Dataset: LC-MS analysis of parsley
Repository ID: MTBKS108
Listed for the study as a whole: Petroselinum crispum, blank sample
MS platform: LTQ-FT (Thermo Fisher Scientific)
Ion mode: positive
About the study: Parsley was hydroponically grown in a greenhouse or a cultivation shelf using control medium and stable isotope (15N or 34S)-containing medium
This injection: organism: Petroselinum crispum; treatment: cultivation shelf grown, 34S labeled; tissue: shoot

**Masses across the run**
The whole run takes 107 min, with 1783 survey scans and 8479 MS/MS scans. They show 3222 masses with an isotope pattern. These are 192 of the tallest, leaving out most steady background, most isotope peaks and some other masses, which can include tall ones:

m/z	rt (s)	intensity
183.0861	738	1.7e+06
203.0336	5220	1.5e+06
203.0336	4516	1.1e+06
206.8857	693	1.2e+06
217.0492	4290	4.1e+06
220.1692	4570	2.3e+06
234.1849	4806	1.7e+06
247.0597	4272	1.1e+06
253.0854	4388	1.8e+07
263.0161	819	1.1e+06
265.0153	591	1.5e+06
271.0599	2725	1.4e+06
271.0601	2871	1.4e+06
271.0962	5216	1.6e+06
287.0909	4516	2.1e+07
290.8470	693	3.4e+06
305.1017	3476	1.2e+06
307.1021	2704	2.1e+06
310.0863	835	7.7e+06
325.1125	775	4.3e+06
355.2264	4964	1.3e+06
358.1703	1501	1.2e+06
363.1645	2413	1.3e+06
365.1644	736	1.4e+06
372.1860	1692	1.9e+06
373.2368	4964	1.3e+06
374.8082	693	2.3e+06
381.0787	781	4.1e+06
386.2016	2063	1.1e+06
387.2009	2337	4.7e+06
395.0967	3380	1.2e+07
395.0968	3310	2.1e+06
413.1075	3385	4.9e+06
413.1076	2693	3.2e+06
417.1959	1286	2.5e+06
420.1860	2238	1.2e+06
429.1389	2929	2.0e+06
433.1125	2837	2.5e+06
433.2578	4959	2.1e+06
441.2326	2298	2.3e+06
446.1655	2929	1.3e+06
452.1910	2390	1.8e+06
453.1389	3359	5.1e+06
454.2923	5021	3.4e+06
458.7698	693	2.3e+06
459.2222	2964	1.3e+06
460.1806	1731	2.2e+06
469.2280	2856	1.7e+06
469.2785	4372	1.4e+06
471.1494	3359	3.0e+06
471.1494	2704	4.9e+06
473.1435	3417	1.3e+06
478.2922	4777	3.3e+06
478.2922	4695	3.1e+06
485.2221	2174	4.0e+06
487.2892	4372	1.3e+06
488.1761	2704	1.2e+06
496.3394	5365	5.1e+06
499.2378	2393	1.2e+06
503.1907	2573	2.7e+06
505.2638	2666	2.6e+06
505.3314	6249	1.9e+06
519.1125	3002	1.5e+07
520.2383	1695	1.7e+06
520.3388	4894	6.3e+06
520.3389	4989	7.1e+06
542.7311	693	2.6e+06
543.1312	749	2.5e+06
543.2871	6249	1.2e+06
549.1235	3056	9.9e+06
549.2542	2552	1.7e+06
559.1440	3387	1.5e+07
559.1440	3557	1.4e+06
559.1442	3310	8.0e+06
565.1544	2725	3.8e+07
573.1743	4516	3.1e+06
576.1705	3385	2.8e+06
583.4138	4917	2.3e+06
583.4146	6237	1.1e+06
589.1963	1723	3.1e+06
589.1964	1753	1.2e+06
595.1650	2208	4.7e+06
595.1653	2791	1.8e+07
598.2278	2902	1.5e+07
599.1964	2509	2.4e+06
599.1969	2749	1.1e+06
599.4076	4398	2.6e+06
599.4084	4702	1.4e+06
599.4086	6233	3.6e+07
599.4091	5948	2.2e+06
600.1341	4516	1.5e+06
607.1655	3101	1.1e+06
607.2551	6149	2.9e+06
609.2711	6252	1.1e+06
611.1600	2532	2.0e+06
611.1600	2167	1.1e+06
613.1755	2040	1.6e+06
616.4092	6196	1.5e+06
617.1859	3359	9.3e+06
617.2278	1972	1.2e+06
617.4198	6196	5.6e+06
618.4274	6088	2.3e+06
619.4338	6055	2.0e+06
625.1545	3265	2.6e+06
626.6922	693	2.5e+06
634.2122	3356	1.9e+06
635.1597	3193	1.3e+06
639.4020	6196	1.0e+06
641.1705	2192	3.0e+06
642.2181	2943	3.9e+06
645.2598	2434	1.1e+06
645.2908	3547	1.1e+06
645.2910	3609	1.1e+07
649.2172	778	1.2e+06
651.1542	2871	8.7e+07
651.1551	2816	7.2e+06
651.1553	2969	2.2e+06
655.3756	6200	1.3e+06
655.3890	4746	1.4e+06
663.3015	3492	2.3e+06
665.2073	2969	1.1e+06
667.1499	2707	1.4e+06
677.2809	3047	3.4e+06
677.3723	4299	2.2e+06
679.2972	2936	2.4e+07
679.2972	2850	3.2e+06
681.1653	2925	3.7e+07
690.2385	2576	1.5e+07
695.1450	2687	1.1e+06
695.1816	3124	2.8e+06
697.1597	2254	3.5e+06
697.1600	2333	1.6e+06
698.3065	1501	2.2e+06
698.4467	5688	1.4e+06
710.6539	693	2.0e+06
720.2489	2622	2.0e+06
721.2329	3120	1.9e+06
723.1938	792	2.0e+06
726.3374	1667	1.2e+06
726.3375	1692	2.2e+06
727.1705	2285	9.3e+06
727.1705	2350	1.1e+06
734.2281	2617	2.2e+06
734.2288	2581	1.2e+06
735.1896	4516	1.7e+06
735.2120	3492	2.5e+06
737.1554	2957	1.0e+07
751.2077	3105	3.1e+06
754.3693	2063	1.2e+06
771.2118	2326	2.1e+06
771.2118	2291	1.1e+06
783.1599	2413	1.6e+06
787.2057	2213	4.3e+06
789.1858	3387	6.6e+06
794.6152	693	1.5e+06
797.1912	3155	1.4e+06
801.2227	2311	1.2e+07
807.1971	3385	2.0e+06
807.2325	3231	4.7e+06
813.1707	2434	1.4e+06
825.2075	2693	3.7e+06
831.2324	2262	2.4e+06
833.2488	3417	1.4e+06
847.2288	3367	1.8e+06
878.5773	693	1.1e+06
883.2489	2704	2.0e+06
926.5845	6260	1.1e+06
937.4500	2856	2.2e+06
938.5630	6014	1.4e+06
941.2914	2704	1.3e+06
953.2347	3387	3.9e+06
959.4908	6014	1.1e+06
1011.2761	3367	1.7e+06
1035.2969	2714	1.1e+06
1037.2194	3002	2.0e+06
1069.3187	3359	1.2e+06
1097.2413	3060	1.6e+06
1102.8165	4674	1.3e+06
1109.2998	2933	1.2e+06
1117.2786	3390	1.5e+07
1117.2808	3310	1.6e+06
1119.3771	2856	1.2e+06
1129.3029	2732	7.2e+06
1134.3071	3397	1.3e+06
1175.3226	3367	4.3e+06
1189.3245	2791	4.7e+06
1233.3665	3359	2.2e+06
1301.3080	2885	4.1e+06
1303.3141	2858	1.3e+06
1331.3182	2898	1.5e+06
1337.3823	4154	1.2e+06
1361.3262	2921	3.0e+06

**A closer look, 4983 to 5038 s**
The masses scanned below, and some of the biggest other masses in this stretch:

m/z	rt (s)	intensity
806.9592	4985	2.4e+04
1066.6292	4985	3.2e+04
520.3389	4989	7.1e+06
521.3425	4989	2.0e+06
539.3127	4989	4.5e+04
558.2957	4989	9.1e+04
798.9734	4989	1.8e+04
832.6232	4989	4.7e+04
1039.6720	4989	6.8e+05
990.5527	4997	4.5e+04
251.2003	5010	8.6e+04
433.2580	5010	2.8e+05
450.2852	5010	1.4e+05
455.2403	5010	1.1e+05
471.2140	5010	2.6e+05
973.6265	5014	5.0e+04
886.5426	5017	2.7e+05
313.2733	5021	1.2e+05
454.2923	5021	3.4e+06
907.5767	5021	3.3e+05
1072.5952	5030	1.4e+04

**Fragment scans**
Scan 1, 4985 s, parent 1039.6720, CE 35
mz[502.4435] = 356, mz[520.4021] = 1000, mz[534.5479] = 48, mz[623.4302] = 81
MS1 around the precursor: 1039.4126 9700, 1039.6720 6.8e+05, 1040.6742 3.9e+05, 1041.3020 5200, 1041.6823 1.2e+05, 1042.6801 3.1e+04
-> Ion formula probably C52H101N2O14P2+. This ion alone may not settle the call. Much of the strong signal is not assigned to this ion.

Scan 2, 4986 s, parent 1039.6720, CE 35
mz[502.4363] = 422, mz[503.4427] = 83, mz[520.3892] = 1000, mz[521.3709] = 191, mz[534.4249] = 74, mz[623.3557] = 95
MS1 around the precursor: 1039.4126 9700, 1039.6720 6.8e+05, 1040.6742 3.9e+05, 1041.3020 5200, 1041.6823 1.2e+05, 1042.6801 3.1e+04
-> Ion formula probably C52H101N2O14P2+. This ion alone may not settle the call. Much of the strong signal is not assigned to this ion.

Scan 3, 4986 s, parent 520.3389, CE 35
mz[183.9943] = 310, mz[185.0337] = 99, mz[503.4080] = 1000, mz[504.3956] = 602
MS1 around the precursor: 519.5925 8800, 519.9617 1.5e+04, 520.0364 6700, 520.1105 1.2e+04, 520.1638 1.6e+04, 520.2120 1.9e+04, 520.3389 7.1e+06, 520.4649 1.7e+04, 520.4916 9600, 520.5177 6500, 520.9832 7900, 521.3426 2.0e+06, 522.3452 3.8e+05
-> Ion formula probably C26H51NO7P+. Much of the strong signal is not assigned to this ion.

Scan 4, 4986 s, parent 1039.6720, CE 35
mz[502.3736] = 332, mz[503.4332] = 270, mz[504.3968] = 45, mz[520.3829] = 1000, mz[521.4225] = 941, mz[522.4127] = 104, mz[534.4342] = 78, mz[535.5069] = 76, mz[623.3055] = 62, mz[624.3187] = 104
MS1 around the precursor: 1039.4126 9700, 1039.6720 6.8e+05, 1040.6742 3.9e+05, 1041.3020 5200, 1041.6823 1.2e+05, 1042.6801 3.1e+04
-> Appears at about the same time as scan 3, and together they fit one molecule, C26H50NO7P, as [M+H]+ there and [2M+H]+ here. The ion is then C52H101N2O14P2+.

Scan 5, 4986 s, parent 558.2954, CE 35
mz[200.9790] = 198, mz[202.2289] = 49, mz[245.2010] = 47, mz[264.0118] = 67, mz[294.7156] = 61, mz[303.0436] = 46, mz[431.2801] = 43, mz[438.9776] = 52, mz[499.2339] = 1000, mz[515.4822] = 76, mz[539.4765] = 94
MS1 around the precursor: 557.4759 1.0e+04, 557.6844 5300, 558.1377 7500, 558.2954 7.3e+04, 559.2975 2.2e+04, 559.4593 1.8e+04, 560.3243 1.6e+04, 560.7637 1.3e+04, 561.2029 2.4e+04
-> Appears at about the same time as scan 3, and the two masses fit one molecule, C26H50NO7P, as [M+H]+ there and [M+K]+ here. So this ion is probably C26H50KNO7P+.

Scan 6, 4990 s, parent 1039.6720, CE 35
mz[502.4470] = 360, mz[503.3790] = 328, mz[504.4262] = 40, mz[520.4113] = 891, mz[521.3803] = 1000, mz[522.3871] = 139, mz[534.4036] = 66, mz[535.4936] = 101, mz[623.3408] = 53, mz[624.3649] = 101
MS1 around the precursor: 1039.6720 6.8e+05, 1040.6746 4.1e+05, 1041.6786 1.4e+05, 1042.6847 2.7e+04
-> Elutes with scan 3, and together they fit one molecule, C26H50NO7P, as [M+H]+ there and [2M+H]+ here. So this ion is probably C52H101N2O14P2+.

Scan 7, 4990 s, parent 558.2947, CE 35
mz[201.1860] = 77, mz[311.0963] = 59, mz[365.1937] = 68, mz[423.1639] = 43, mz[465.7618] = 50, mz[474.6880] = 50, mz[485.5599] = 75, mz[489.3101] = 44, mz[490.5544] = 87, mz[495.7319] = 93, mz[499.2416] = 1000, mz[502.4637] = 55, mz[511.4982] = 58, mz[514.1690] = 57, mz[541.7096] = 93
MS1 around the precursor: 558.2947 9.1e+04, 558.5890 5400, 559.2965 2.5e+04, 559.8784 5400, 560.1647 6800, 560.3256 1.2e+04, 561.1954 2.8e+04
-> Comes out with scan 3, and the two masses fit one molecule, C26H50NO7P, as [M+H]+ there and [M+K]+ here. So this ion is probably C26H50KNO7P+.

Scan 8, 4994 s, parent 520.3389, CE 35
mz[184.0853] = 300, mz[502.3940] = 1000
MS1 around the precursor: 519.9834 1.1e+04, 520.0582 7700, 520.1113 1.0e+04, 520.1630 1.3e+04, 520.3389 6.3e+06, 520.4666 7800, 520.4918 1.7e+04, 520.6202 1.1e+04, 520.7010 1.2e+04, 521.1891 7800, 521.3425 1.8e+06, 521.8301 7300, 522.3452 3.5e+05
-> Ion formula probably C26H51NO7P+. A better scan would help confirm this. Much of the strong signal is not assigned to this ion.

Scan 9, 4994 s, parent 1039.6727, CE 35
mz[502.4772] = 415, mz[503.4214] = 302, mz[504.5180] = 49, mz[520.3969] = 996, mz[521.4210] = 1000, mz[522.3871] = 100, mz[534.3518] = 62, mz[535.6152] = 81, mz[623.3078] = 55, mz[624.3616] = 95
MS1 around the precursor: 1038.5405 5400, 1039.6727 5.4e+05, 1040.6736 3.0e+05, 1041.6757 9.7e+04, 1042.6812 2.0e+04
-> Elutes with scan 3, and together they fit one molecule, C26H50NO7P, as [M+H]+ there and [2M+H]+ here. That would make the ion C52H101N2O14P2+.

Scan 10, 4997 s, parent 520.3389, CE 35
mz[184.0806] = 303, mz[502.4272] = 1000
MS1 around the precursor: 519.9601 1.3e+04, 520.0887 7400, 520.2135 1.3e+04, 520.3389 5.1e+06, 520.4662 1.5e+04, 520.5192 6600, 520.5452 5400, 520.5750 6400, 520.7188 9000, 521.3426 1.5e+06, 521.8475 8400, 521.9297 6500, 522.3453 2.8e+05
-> Ion formula probably C26H51NO7P+. A better scan would help confirm this. Much of the strong signal is not assigned to this ion.

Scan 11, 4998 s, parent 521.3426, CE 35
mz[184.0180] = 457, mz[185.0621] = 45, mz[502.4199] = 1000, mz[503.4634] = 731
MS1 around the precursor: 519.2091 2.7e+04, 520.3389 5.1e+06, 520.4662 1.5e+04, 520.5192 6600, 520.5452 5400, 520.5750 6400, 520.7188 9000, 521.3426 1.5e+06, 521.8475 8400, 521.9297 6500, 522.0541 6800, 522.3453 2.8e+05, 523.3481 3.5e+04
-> Ion formula probably C26H51NO7P+. What was isolated is the M+1 isotope of that ion.

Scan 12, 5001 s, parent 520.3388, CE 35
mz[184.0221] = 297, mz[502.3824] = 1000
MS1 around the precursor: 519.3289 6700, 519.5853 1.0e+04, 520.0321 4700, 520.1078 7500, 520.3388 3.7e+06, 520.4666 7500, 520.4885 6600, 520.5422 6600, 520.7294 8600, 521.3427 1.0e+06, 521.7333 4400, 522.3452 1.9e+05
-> Ion formula probably C26H51NO7P+. A better scan would help confirm this. Much of the strong signal is not assigned to this ion.

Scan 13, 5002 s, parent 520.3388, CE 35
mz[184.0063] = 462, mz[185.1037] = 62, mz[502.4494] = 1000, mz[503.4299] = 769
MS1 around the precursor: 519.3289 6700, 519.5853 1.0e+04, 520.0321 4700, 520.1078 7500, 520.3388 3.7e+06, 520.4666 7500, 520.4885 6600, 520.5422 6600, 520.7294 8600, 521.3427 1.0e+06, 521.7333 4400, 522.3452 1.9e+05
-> Ion formula probably C26H51NO7P+. A better scan would help confirm this. Much of the strong signal is not assigned to this ion.

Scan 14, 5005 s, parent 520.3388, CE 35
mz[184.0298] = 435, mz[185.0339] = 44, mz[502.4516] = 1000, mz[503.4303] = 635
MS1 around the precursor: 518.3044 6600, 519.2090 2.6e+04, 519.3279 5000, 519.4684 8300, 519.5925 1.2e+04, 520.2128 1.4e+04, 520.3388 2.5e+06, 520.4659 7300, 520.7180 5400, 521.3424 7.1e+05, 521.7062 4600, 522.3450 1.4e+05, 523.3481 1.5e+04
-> Ion formula probably C26H51NO7P+. A better scan would help confirm this. Much of the strong signal is not assigned to this ion.

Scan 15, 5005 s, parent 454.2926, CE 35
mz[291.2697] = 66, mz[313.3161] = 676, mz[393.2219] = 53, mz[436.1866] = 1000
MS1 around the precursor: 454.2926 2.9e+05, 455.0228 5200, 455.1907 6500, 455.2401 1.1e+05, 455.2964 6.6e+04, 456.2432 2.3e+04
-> Ion formula probably C21H45NO7P+. Much of the strong signal is not assigned to this ion.

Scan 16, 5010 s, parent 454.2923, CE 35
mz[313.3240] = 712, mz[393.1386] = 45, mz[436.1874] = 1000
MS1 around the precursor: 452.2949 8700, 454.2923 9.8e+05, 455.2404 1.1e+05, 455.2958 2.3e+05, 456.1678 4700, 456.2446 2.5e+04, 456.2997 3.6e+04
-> Ion formula probably C21H45NO7P+. Much of the strong signal is not assigned to this ion.

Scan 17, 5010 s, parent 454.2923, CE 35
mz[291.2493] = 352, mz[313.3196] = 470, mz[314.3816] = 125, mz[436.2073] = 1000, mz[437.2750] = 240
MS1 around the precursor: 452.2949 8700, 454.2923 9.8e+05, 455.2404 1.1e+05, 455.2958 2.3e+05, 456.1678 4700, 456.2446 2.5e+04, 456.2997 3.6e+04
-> Ion formula probably C21H45NO7P+. A better scan would help confirm this. Much of the strong signal is not assigned to this ion.

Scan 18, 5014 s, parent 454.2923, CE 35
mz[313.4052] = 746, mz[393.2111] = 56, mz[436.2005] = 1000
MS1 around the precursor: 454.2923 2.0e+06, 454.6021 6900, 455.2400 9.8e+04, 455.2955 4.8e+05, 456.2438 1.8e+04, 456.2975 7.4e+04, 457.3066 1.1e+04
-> Ion formula probably C21H45NO7P+. A better scan would help confirm this. Much of the strong signal is not assigned to this ion.

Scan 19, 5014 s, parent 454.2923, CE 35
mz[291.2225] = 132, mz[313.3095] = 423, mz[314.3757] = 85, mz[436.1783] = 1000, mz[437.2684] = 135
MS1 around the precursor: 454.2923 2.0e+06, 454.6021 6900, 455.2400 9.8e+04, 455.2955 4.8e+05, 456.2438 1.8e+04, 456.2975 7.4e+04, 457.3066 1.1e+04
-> Ion formula probably C21H45NO7P+. A better scan would help confirm this. Much of the strong signal is not assigned to this ion.

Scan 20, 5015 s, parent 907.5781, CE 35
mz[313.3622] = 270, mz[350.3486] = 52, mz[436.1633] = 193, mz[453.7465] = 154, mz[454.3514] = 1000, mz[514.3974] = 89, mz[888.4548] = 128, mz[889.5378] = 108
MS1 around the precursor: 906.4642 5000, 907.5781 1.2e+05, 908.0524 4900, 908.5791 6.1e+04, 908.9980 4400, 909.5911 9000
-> Tentatively the lipid LPE 16:0 (C21H44NO7P, [2M+H]+). This ion alone may not settle the call.

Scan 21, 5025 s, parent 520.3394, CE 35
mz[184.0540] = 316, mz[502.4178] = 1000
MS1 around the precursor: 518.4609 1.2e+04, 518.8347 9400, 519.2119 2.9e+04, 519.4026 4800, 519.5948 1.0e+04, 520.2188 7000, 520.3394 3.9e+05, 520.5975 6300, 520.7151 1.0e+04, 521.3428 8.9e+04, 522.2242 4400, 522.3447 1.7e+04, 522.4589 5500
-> Ion formula probably C26H51NO7P+. A better scan would help confirm this. Much of the strong signal is not assigned to this ion.

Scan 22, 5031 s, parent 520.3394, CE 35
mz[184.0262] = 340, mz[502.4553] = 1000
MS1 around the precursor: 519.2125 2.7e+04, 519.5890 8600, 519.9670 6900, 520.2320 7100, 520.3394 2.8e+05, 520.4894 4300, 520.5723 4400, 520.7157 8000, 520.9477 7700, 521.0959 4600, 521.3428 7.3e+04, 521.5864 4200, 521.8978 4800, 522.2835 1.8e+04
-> Ion formula probably C26H51NO7P+. A better scan would help confirm this. Much of the strong signal is not assigned to this ion.

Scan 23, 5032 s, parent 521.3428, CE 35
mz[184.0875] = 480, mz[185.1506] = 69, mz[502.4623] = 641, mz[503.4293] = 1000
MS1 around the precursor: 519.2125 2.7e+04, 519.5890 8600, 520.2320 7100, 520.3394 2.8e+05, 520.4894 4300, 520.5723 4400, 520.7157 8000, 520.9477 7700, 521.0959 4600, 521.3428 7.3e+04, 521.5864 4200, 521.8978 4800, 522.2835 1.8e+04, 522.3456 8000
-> Ion formula probably C26H51NO7P+. What was isolated is the M+1 isotope of that ion.

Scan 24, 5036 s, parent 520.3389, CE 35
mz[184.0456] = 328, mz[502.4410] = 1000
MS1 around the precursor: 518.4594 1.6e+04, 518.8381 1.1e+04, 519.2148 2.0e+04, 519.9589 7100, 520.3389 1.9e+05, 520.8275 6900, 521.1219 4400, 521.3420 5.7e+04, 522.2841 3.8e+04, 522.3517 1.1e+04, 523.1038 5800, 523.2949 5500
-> Ion formula probably C26H51NO7P+. A better scan would help confirm this. Much of the strong signal is not assigned to this ion.

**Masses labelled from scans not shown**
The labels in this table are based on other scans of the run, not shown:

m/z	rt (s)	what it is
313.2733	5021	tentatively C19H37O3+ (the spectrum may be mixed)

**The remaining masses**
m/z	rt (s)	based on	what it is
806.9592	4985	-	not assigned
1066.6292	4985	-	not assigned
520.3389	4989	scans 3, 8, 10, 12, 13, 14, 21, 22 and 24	tentatively C26H51NO7P+ (the spectrum may be mixed), which with 558.2957 and 1039.6720 fits [M+H]+ of C26H50NO7P
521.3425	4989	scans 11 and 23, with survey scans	probably an isotope peak of 520.3389
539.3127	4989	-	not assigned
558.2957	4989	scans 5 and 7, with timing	probably [M+K]+ of the molecule that gives 520.3389 (tentatively C26H50NO7P)
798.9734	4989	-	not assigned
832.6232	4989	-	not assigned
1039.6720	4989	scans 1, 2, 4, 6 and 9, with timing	probably [2M+H]+ of the molecule that gives 520.3389 (tentatively C26H50NO7P)
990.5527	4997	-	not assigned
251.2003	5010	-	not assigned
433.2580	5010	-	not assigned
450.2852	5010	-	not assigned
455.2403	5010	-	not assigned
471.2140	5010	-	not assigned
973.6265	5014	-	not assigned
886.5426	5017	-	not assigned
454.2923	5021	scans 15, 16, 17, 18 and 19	tentatively C21H45NO7P+ (the spectrum may be mixed)
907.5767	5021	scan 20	tentatively LPE 16:0, C21H44NO7P [2M+H]+
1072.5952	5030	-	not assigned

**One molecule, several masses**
- At 4989 s, 3 masses probably come from one molecule, C26H50NO7P: 520.3389 [M+H]+, 558.2957 [M+K]+ and 1039.6720 [2M+H]+.